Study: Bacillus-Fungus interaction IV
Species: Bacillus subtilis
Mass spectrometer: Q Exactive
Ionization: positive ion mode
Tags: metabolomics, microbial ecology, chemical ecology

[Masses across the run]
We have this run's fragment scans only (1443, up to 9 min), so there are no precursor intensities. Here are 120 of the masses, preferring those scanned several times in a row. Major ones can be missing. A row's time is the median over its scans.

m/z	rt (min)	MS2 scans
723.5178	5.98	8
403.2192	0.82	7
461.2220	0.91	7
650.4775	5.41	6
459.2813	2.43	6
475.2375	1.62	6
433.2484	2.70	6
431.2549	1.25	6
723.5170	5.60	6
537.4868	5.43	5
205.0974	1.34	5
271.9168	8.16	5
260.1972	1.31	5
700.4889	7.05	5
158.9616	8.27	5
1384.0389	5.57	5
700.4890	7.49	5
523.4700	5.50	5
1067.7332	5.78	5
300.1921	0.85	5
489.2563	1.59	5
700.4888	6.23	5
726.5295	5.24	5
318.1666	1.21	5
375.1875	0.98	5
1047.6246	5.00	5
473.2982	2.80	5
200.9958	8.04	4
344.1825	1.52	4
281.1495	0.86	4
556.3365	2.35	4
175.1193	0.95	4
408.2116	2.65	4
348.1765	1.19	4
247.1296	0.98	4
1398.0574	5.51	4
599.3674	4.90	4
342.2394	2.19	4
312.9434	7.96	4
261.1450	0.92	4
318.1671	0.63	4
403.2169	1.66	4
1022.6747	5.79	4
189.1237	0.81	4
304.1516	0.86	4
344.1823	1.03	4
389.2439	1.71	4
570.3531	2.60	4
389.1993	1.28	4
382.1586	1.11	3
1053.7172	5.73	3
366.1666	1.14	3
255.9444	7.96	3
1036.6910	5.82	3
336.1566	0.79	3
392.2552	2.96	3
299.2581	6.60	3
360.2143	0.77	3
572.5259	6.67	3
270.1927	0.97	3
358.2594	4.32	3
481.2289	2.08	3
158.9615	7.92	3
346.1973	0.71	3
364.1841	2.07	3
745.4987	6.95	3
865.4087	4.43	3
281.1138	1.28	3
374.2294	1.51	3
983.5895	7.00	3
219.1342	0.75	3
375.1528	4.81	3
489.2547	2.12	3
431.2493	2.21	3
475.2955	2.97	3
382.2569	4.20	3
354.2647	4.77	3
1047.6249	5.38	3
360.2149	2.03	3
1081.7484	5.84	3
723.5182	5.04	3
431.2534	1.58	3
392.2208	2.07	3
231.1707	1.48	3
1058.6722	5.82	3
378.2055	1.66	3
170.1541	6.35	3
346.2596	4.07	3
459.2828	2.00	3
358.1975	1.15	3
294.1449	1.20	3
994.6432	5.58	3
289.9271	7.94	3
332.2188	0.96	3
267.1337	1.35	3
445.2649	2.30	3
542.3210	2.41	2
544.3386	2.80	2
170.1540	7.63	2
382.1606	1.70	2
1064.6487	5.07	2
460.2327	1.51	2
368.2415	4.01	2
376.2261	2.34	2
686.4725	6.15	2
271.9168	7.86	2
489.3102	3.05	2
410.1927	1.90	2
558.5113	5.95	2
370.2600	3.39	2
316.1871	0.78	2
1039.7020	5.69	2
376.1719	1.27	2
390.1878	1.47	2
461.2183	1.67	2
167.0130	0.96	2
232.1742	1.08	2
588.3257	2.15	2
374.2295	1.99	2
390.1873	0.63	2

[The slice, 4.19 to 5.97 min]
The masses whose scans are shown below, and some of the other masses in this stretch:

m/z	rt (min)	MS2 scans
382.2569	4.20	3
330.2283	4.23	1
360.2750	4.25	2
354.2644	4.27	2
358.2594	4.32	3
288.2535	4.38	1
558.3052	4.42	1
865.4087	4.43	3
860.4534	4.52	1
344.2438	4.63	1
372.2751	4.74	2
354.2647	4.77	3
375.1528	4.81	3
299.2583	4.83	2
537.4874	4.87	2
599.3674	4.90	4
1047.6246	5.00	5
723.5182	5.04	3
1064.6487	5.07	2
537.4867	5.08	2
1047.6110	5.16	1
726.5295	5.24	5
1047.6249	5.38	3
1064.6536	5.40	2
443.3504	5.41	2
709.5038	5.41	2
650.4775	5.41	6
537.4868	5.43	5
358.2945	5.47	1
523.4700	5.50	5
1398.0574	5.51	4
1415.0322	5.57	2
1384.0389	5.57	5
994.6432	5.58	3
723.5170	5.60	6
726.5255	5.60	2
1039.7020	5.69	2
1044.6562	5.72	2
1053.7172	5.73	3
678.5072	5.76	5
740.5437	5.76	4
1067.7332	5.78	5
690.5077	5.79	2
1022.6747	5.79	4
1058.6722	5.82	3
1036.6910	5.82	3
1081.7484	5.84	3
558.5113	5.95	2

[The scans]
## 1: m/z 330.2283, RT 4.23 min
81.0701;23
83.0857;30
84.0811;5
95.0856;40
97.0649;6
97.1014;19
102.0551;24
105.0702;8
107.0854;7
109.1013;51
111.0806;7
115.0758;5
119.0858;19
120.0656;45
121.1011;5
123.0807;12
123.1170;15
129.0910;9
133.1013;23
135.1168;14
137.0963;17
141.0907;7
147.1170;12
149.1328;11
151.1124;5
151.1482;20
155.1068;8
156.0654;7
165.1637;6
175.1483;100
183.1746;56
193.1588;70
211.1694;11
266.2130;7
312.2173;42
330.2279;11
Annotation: C17H32NO5+; most likely C17H31NO5 as [M+H]+. No structure assigned.
Fragment ions:
m/z 81.0701 C6H9+
m/z 83.0857 C6H11+
m/z 84.0811 C5H10N+
m/z 95.0856 C7H11+
m/z 97.0649 C6H9O+
m/z 97.1014 C7H13+
m/z 102.0551 C4H8NO2+
m/z 105.0702 C8H9+
m/z 107.0854 C8H11+
m/z 109.1013 C8H13+
m/z 111.0806 C7H11O+
m/z 115.0758 C6H11O2+
m/z 119.0858 C9H11+
m/z 120.0656 C4H10NO3+
m/z 121.1011 C9H13+
m/z 123.0807 C8H11O+
m/z 123.1170 C9H15+
m/z 129.0910 C7H13O2+
m/z 133.1013 C10H13+
m/z 135.1168 C10H15+
m/z 137.0963 C9H13O+
m/z 141.0907 C8H13O2+
m/z 147.1170 C11H15+
m/z 149.1328 C11H17+
m/z 151.1124 C10H15O+
m/z 151.1482 C11H19+
m/z 155.1068 C9H15O2+
m/z 156.0654 C7H10NO3+
m/z 165.1637 C12H21+
m/z 175.1483 C13H19+
m/z 183.1746 C12H23O+
m/z 193.1588 C13H21O+
m/z 211.1694 C13H23O2+
m/z 312.2173 C17H30NO4+ (loss of H2O)
m/z 330.2279 C17H32NO5+ (precursor)

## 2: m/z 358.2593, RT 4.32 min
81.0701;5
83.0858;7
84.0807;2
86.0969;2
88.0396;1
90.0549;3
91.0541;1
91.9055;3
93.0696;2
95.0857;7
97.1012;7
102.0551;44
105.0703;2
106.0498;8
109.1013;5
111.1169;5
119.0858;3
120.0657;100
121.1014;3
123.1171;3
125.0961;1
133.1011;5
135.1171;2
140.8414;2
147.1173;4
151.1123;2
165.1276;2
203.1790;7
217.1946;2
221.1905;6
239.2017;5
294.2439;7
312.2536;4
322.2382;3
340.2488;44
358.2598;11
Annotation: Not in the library, but it fragments like FA 15:1 amide of threonine offset by +15.9949 = +O. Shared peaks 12, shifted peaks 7. Likely C19H35NO5, observed as [M+H]+. Likely change: an extra oxygen (hydroxylated or oxidized form). Treat the relationship as a lead only.
Fragment ions:
m/z 81.0701 C6H9+
m/z 83.0858 C6H11+
m/z 91.0541 C7H7+
m/z 93.0696 C7H9+
m/z 95.0857 C7H11+
m/z 97.1012 C7H13+
m/z 102.0551 C4H8NO2+
m/z 109.1013 C8H13+
m/z 111.1169 C8H15+
m/z 120.0657 C4H10NO3+
m/z 121.1014 C9H13+
m/z 123.1171 C9H15+
m/z 125.0961 C8H13O+
m/z 135.1171 C10H15+
m/z 151.1123 C10H15O+
m/z 165.1276 C11H17O+
m/z 221.1905 C15H25O+
m/z 239.2017 C15H27O2+
m/z 294.2439 C18H32NO2+ (loss of CH2O2 + H2O)
m/z 322.2382 C19H32NO3+ (loss of 2 H2O)
m/z 340.2488 C19H34NO4+ (loss of H2O)
m/z 358.2598 C19H36NO5+ (precursor)

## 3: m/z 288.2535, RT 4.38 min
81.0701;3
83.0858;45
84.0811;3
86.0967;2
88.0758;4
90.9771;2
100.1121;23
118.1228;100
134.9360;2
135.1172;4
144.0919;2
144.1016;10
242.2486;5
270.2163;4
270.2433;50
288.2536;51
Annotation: C16H34NO3+; most likely C16H33NO3 as [M+H]+. No structure assigned. Class: Fatty Acyls.
Fragment ions:
m/z 83.0858 C6H11+
m/z 100.1121 C6H14N+
m/z 118.1228 C6H16NO+
m/z 135.1172 C10H15+
m/z 144.1016 C7H14NO2+
m/z 242.2486 C15H32NO+ (loss of CH2O2)
m/z 270.2433 C16H32NO2+ (loss of H2O)
m/z 288.2536 C16H34NO3+ (precursor)

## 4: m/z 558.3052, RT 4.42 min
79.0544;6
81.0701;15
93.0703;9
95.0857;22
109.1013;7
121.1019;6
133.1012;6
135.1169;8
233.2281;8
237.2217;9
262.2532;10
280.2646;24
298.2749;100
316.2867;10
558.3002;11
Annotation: Small ions: 135.1169 C10H15+, 133.1012 C10H13+, 121.1019 C9H13+, 109.1013 C8H13+, 95.0857 C7H11+, 93.0703 C7H9+, 81.0701 C6H9+, 79.0544 C6H7+.

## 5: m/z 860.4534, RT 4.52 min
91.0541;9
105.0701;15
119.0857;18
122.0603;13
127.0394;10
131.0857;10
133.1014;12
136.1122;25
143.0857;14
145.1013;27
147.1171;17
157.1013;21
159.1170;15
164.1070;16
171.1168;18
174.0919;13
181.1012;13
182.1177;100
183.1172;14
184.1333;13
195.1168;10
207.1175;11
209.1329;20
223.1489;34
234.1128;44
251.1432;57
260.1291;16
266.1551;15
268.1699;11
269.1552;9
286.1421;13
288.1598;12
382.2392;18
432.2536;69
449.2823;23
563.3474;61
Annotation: Small ions: 171.1168 C13H15+, 164.1070 C10H14NO+, 159.1170 C12H15+, 157.1013 C12H13+, 147.1171 C11H15+, 145.1013 C11H13+, 143.0857 C11H11+, 136.1122 C9H14N+, 133.1014 C10H13+, 131.0857 C10H11+, 127.0394 C6H7O3+, 122.0603 C7H8NO+, 119.0857 C9H11+, 105.0701 C8H9+, 91.0541 C7H7+.

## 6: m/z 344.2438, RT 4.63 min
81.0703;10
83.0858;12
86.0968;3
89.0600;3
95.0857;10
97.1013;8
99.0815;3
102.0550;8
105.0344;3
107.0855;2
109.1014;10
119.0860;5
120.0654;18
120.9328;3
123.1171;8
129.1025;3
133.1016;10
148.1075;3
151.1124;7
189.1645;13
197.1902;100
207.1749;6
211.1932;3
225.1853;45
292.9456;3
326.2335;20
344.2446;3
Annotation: C18H34NO5+; most likely C18H33NO5 as [M+H]+. No structure assigned. Class: Carboxylic acids and derivatives.
Fragment ions:
m/z 81.0703 C6H9+
m/z 83.0858 C6H11+
m/z 95.0857 C7H11+
m/z 97.1013 C7H13+
m/z 102.0550 C4H8NO2+
m/z 109.1014 C8H13+
m/z 119.0860 C9H11+
m/z 120.0654 C4H10NO3+
m/z 123.1171 C9H15+
m/z 133.1016 C10H13+
m/z 151.1124 C10H15O+
m/z 189.1645 C14H21+
m/z 197.1902 C13H25O+
m/z 207.1749 C14H23O+
m/z 225.1853 C14H25O2+
m/z 326.2335 C18H32NO4+ (loss of H2O)
m/z 344.2446 C18H34NO5+ (precursor)

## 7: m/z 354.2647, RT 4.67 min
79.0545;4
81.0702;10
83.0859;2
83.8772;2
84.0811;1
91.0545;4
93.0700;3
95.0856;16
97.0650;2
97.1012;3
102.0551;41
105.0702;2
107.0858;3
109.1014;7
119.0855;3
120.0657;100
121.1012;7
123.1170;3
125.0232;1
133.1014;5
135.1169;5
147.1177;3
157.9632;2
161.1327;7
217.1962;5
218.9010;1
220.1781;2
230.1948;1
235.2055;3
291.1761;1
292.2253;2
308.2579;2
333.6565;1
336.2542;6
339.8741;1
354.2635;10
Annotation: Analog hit: FA 18:2 amide of threonine | [M+H]+ | delta -28.0313 | -C2H4. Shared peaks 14, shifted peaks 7. Likely C20H35NO4, observed as [M+H]+. Probably C2H4 fewer (chain two carbons shorter); the site is not known. Treat the relationship as a lead only.
Fragment ions:
m/z 79.0545 C6H7+
m/z 81.0702 C6H9+
m/z 83.0859 C6H11+
m/z 91.0545 C7H7+
m/z 93.0700 C7H9+
m/z 95.0856 C7H11+
m/z 97.1012 C7H13+
m/z 102.0551 C4H8NO2+
m/z 105.0702 C8H9+
m/z 107.0858 C8H11+
m/z 109.1014 C8H13+
m/z 119.0855 C9H11+
m/z 120.0657 C4H10NO3+
m/z 121.1012 C9H13+
m/z 123.1170 C9H15+
m/z 133.1014 C10H13+
m/z 135.1169 C10H15+
m/z 147.1177 C11H15+
m/z 161.1327 C12H17+
m/z 217.1962 C16H25+
m/z 235.2055 C16H27O+
m/z 336.2542 C20H34NO3+ (loss of H2O)
m/z 354.2635 C20H36NO4+ (precursor)

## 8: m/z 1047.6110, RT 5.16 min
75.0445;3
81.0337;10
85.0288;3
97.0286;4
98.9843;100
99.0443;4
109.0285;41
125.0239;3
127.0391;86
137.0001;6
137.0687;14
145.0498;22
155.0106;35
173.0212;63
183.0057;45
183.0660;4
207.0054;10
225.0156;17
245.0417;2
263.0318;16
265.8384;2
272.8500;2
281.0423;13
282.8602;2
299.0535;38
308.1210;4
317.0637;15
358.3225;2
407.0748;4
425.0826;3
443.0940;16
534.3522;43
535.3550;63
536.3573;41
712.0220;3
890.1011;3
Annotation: Small ions: 145.0498 C6H9O4+, 127.0391 C6H7O3+, 109.0285 C6H5O2+, 81.0337 C5H5O+.

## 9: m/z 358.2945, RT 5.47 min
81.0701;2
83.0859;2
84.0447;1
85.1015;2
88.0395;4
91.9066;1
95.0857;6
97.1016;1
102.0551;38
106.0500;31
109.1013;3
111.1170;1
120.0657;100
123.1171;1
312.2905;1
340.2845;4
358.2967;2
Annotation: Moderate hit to Thr-C16:0, C(CCCCCCCCC)CCCCCC(=O)NC(C(=O)O)C(C)O; C20H39NO4 as [M+H]+. The formula is firmer than the structure. The spectrum does not place double bonds or branches.
Fragment ions:
m/z 81.0701 C6H9+
m/z 83.0859 C6H11+
m/z 84.0447 C4H6NO+
m/z 85.1015 C6H13+
m/z 95.0857 C7H11+
m/z 97.1016 C7H13+
m/z 102.0551 C4H8NO2+
m/z 109.1013 C8H13+
m/z 120.0657 C4H10NO3+
m/z 123.1171 C9H15+
m/z 340.2845 C20H38NO3+ (loss of H2O)
m/z 358.2967 C20H40NO4+ (precursor)

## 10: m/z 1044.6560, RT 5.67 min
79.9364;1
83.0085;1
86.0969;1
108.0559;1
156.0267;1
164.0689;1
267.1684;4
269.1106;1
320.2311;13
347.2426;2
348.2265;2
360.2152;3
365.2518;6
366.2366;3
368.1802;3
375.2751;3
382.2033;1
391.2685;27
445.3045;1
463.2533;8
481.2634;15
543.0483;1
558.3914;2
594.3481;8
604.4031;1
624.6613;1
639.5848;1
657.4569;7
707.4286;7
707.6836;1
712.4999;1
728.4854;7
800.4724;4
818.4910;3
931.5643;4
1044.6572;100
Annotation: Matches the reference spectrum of Surfactin B. Formula C52H91N7O13, ion [M+Na]+, structure CC(C)CCCCCCCCC1CC(=O)NC(CCC(=O)O)C(=O)NC(CC(C)C)C(=O)NC(CC(C)C)C(=O)NC(C(C)C)C(=O)NC(CC(=O)O)C(=O)NC(CC(C)C)C(=O)NC(CC(C)C)C(=O)O1. Branching and double-bond position are not determined by this spectrum. Compound class: Peptidomimetics.
Fragment ions:
m/z 267.1684 C12H24N2NaO3+
m/z 320.2311 C16H31N3NaO2+
m/z 348.2265 C17H31N3NaO3+
m/z 707.4286 C32H64N2NaO13+
m/z 1044.6572 C52H91N7NaO13+ (precursor)

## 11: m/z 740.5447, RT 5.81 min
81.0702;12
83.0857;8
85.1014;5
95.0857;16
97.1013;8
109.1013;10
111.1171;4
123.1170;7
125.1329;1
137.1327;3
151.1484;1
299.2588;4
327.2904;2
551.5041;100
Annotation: Fragments are those of a phosphatidylglycerol (or its isomer BMP). Mass fits PG 32:0, C38H75O10P, as [M+NH4]+.
Fragment ions:
m/z 81.0702 C6H9+
m/z 83.0857 C6H11+
m/z 85.1014 C6H13+
m/z 95.0857 C7H11+
m/z 97.1013 C7H13+
m/z 109.1013 C8H13+
m/z 111.1171 C8H15+
m/z 123.1170 C9H15+
m/z 299.2588 C18H35O3+
m/z 551.5041 C35H67O4+

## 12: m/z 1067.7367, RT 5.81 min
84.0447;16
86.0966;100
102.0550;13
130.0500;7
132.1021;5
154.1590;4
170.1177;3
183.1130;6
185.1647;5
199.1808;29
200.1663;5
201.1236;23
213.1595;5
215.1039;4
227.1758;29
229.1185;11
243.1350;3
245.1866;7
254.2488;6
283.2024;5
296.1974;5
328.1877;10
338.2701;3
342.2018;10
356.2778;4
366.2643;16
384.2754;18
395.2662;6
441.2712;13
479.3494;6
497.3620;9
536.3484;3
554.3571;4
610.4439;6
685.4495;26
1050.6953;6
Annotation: Surfactin D, CC(C)CCCCCCCCCCC1CC(=O)NC(CCC(=O)O)C(=O)NC(CC(C)C)C(=O)NC(CC(C)C)C(=O)NC(C(C)C)C(=O)NC(CC(=O)O)C(=O)NC(CC(C)C)C(=O)NC(CC(C)C)C(=O)O1 or a close isomer (C54H95N7O13, [M+NH4]+). Class: Peptidomimetics.
Fragment ions:
m/z 84.0447 C4H6NO+
m/z 86.0966 C5H12N+
m/z 102.0550 C4H8NO2+
m/z 130.0500 C5H8NO3+
m/z 132.1021 C6H14NO2+
m/z 183.1130 C9H15N2O2+
m/z 185.1647 C10H21N2O+
m/z 199.1808 C11H23N2O+
m/z 201.1236 C9H17N2O3+
m/z 213.1595 C11H21N2O2+
m/z 227.1758 C12H23N2O2+
m/z 229.1185 C10H17N2O4+
m/z 245.1866 C12H25N2O3+
m/z 254.2488 C16H32NO+
m/z 283.2024 C15H27N2O3+
m/z 296.1974 C15H26N3O3+
m/z 342.2018 C16H28N3O5+
Ranked candidates for C54H95N7O13 [M+NH4]+:
Surfactin D, CC(C)CCCCCCCCCCC1CC(=O)NC(CCC(=O)O)C(=O)NC(CC(C)C)C(=O)NC(CC(C)C)C(=O)NC(C(C)C)C(=O)NC(CC(=O)O)C(=O)NC(CC(C)C)C(=O)NC(CC(C)C)C(=O)O1 14%
CCCCCCCCCCCCCC1CC(=O)NC(CCC(=O)O)C(=O)NC(CC(C)C)C(=O)NC(CC(C)C)C(=O)NC(C(C)C)C(=O)NC(CC(=O)O)C(=O)NC(CC(C)C)C(=O)NC(CC(C)C)C(=O)O1 (in silico) 4%
other 82%

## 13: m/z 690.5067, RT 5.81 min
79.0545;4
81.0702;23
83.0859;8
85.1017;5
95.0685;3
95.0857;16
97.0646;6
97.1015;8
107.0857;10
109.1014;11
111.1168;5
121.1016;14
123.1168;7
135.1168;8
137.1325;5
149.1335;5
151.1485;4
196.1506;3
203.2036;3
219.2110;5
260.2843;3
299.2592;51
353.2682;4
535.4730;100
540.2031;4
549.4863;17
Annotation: Composition C37H73NO8P+; not identified further. Class: Glycerophospholipids.
Fragment ions:
m/z 79.0545 C6H7+
m/z 81.0702 C6H9+
m/z 83.0859 C6H11+
m/z 85.1017 C6H13+
m/z 95.0857 C7H11+
m/z 97.0646 C6H9O+
m/z 97.1015 C7H13+
m/z 107.0857 C8H11+
m/z 109.1014 C8H13+
m/z 111.1168 C8H15+
m/z 121.1016 C9H13+
m/z 123.1168 C9H15+
m/z 135.1168 C10H15+
m/z 137.1325 C10H17+
m/z 149.1335 C11H17+
m/z 219.2110 C16H27+
m/z 299.2592 C18H35O3+
m/z 535.4730 C34H63O4+
m/z 549.4863 C35H65O4+

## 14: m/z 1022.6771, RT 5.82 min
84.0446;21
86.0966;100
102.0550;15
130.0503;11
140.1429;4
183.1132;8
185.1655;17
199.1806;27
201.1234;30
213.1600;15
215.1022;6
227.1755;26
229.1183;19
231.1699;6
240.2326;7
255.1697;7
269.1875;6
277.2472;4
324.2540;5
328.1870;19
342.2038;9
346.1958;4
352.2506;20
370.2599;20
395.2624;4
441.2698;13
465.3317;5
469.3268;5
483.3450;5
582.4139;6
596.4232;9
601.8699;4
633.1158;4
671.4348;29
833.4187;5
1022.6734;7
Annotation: Appears at about the same time as scan 10, and the two masses fit one molecule, C52H91N7O13, as [M+Na]+ there and [M+H]+ here. The ion is then C52H92N7O13+.
Fragment ions:
m/z 84.0446 C4H6NO+
m/z 86.0966 C5H12N+
m/z 102.0550 C4H8NO2+
m/z 130.0503 C5H8NO3+
m/z 183.1132 C9H15N2O2+
m/z 185.1655 C10H21N2O+
m/z 199.1806 C11H23N2O+
m/z 201.1234 C9H17N2O3+
m/z 213.1600 C11H21N2O2+
m/z 215.1022 C9H15N2O4+
m/z 227.1755 C12H23N2O2+
m/z 229.1183 C10H17N2O4+
m/z 231.1699 C11H23N2O3+
m/z 240.2326 C15H30NO+
m/z 255.1697 C13H23N2O3+
m/z 324.2540 C19H34NO3+
m/z 352.2506 C21H30N5+
m/z 395.2624 C15H35N6O6+
m/z 465.3317 C26H45N2O5+
m/z 469.3268 C25H45N2O6+
m/z 596.4232 C27H58N5O9+
m/z 1022.6734 C52H92N7O13+ (precursor)
Ranked candidates for C52H91N7O13 [M+H]+:
CC(C)CCCCCCCCCC1CC(=O)NC(CCC(=O)O)C(=O)NC(CC(C)C)C(=O)NC(CC(C)C)C(=O)NC(C(C)C)C(=O)NC(CC(=O)O)C(=O)NC(CC(C)C)C(=O)NC(C(C)C)C(=O)O1 44%
CCC(C)CCCCCCCCC1CC(=O)NC(CCC(=O)O)C(=O)NC(CC(C)C)C(=O)NC(CC(C)C)C(=O)NC(C(C)C)C(=O)NC(CC(=O)O)C(=O)NC(CC(C)C)C(=O)NC(C(C)C)C(=O)O1 12%
CCCCCCCCCCCCCC1OC(=O)C(CC(C)C)NC(=O)C(CC(C)C)NC(=O)C(CC(=O)O)NC(=O)C(C(C)C)NC(=O)C(CC(C)C)NC(=O)C(C(C)C)NC(=O)C(CCC(=O)O)NC1=O 4%
other 40%

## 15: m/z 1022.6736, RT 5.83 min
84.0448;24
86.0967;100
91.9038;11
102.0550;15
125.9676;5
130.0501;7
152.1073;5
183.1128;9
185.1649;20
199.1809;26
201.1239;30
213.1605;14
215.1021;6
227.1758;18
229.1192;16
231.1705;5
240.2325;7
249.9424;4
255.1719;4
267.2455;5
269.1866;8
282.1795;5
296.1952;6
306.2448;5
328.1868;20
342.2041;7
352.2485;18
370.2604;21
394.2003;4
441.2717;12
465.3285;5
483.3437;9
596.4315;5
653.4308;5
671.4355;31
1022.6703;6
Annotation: Appears at about the same time as scan 10, and together they fit one molecule, C52H91N7O13, as [M+Na]+ there and [M+H]+ here. So this ion is probably C52H92N7O13+.
Fragment ions:
m/z 84.0448 C4H6NO+
m/z 86.0967 C5H12N+
m/z 102.0550 C4H8NO2+
m/z 130.0501 C5H8NO3+
m/z 183.1128 C9H15N2O2+
m/z 185.1649 C10H21N2O+
m/z 199.1809 C11H23N2O+
m/z 201.1239 C9H17N2O3+
m/z 215.1021 C9H15N2O4+
m/z 227.1758 C12H23N2O2+
m/z 240.2325 C15H30NO+
m/z 269.1866 C14H25N2O3+
m/z 328.1868 C15H26N3O5+
m/z 1022.6703 C52H92N7O13+ (precursor)

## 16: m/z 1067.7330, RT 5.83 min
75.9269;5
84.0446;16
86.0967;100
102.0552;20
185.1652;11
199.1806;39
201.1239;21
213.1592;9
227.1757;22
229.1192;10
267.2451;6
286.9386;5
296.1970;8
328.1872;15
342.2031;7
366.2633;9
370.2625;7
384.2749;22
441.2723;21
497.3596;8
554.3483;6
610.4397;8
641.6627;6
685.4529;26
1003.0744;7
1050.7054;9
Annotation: Surfactin D, CC(C)CCCCCCCCCCC1CC(=O)NC(CCC(=O)O)C(=O)NC(CC(C)C)C(=O)NC(CC(C)C)C(=O)NC(C(C)C)C(=O)NC(CC(=O)O)C(=O)NC(CC(C)C)C(=O)NC(CC(C)C)C(=O)O1 or a close isomer (C54H95N7O13, [M+NH4]+). Class: Peptidomimetics.
Fragment ions:
m/z 84.0446 C4H6NO+
m/z 86.0967 C5H12N+
m/z 102.0552 C4H8NO2+
m/z 185.1652 C10H21N2O+
m/z 199.1806 C11H23N2O+
m/z 201.1239 C9H17N2O3+
m/z 213.1592 C11H21N2O2+
m/z 227.1757 C12H23N2O2+
m/z 296.1970 C15H26N3O3+
m/z 366.2633 C21H36NO4+
m/z 610.4397 C28H60N5O9+
m/z 641.6627 C45H85O+
m/z 1050.7054 C54H96N7O13+ (loss of NH3)
Ranked candidates for C54H95N7O13 [M+NH4]+:
Surfactin D, CC(C)CCCCCCCCCCC1CC(=O)NC(CCC(=O)O)C(=O)NC(CC(C)C)C(=O)NC(CC(C)C)C(=O)NC(C(C)C)C(=O)NC(CC(=O)O)C(=O)NC(CC(C)C)C(=O)NC(CC(C)C)C(=O)O1 14%
CCCCCCCCCCCCCC1CC(=O)NC(CCC(=O)O)C(=O)NC(CC(C)C)C(=O)NC(CC(C)C)C(=O)NC(C(C)C)C(=O)NC(CC(=O)O)C(=O)NC(CC(C)C)C(=O)NC(CC(C)C)C(=O)O1 (in silico) 4%
other 82%

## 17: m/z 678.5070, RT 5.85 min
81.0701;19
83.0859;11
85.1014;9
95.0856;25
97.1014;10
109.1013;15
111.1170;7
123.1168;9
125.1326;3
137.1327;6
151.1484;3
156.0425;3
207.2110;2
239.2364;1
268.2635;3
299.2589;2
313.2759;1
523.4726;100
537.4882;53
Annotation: Level 3: PE 31:0 | C36H72NO8P | [M+H]+. Sum composition; the individual chains are not resolved.
Fragment ions:
m/z 81.0701 C6H9+
m/z 83.0859 C6H11+
m/z 85.1014 C6H13+
m/z 95.0856 C7H11+
m/z 97.1014 C7H13+
m/z 109.1013 C8H13+
m/z 111.1170 C8H15+
m/z 123.1168 C9H15+
m/z 137.1327 C10H17+
m/z 523.4726 C33H63O4+
m/z 537.4882 C34H65O4+

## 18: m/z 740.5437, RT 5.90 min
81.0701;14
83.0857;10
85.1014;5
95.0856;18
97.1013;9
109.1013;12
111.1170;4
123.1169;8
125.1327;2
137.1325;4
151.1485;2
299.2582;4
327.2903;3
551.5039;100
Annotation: Level 3: PG 32:0 | C38H75O10P | [M+NH4]+.
Fragment ions:
m/z 81.0701 C6H9+
m/z 83.0857 C6H11+
m/z 85.1014 C6H13+
m/z 95.0856 C7H11+
m/z 97.1013 C7H13+
m/z 109.1013 C8H13+
m/z 111.1170 C8H15+
m/z 123.1169 C9H15+
m/z 551.5039 C35H67O4+

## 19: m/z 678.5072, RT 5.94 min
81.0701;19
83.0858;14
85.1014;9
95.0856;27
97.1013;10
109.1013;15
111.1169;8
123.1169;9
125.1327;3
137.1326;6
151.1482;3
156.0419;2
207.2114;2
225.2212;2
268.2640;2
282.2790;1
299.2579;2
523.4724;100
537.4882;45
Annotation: phosphatidylethanolamine; PE 31:0; C36H72NO8P; [M+H]+.
Fragment ions:
m/z 81.0701 C6H9+
m/z 83.0858 C6H11+
m/z 85.1014 C6H13+
m/z 95.0856 C7H11+
m/z 97.1013 C7H13+
m/z 109.1013 C8H13+
m/z 111.1169 C8H15+
m/z 123.1169 C9H15+
m/z 137.1326 C10H17+
m/z 523.4724 C33H63O4+
m/z 537.4882 C34H65O4+

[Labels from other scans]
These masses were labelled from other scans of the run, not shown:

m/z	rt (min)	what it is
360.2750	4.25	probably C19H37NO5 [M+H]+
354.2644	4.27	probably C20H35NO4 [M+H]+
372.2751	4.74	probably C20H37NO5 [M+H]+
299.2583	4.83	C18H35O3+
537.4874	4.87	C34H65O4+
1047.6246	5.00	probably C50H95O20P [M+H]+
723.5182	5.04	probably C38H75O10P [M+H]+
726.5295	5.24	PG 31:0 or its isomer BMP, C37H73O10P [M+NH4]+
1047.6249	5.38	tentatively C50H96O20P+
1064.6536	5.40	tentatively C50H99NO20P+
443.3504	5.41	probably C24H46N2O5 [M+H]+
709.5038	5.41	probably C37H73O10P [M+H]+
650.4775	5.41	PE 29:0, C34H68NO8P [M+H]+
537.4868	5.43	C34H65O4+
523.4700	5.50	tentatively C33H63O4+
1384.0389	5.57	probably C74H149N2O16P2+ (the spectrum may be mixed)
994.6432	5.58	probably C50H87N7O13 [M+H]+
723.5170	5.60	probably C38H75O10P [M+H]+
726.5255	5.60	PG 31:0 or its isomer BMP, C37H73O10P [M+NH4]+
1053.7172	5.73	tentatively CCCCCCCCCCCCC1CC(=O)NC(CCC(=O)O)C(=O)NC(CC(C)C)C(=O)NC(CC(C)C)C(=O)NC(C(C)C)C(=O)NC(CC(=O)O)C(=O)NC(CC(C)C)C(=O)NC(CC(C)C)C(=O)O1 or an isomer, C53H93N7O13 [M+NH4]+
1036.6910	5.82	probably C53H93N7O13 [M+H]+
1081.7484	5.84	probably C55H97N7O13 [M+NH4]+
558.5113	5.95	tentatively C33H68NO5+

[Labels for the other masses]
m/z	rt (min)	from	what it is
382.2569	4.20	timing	probably [M+Na]+ of the molecule that gives 360.2750 (C19H37NO5)
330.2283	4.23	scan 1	probably C17H31NO5 [M+H]+
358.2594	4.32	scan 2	probably C19H35NO5 [M+H]+
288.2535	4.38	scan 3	probably C16H33NO3 [M+H]+
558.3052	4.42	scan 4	not assigned
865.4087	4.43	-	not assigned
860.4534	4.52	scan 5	not assigned
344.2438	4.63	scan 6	probably C18H33NO5 [M+H]+
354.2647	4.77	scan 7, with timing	probably [M+H-H2O]+ of the molecule that gives 372.2751 (C20H37NO5)
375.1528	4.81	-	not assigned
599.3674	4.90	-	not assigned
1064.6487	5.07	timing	probably [M+NH4]+ of the molecule that gives 1047.6246 (C50H95O20P)
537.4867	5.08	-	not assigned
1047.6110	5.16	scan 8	not assigned
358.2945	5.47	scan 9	tentatively Thr-C16:0 or an isomer, C20H39NO4 [M+H]+
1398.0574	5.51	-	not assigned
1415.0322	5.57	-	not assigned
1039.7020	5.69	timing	probably [M+NH4]+ of the molecule that gives 1044.6562 (putatively Surfactin B or an isomer)
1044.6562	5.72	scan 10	putatively Surfactin B or an isomer, C52H91N7O13 [M+Na]+
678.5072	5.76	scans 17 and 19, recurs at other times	PE 31:0, C36H72NO8P [M+H]+ (perhaps background, or a peak's tail)
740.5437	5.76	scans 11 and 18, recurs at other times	PG 32:0 or its isomer BMP, C38H75O10P [M+NH4]+ (perhaps background, or a peak's tail)
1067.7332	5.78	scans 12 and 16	Surfactin D or an isomer, C54H95N7O13 [M+NH4]+
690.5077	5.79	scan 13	C37H73NO8P+
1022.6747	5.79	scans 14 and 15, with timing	probably [M+H]+ of the molecule that gives 1044.6562 (putatively Surfactin B or an isomer)
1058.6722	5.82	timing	probably [M+Na]+ of the molecule that gives 1036.6910 (C53H93N7O13)

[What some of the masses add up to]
- At 4.25 min, 2 masses probably come from one molecule, C19H37NO5: 360.2750 [M+H]+ and 382.2569 [M+Na]+.
- At 4.74 min, 2 masses probably come from one molecule, C20H37NO5: 372.2751 [M+H]+ and 354.2647 [M+H-H2O]+.
- At 5.00 min, 2 masses probably come from one molecule, C50H95O20P: 1047.6246 [M+H]+ and 1064.6487 [M+NH4]+.
- At 5.72 min, 3 masses probably come from one molecule, putatively Surfactin B or an isomer (C52H91N7O13): 1044.6562 [M+Na]+, 1022.6747 [M+H]+ and 1039.7020 [M+NH4]+.
- At 5.82 min, 2 masses probably come from one molecule, C53H93N7O13: 1036.6910 [M+H]+ and 1058.6722 [M+Na]+.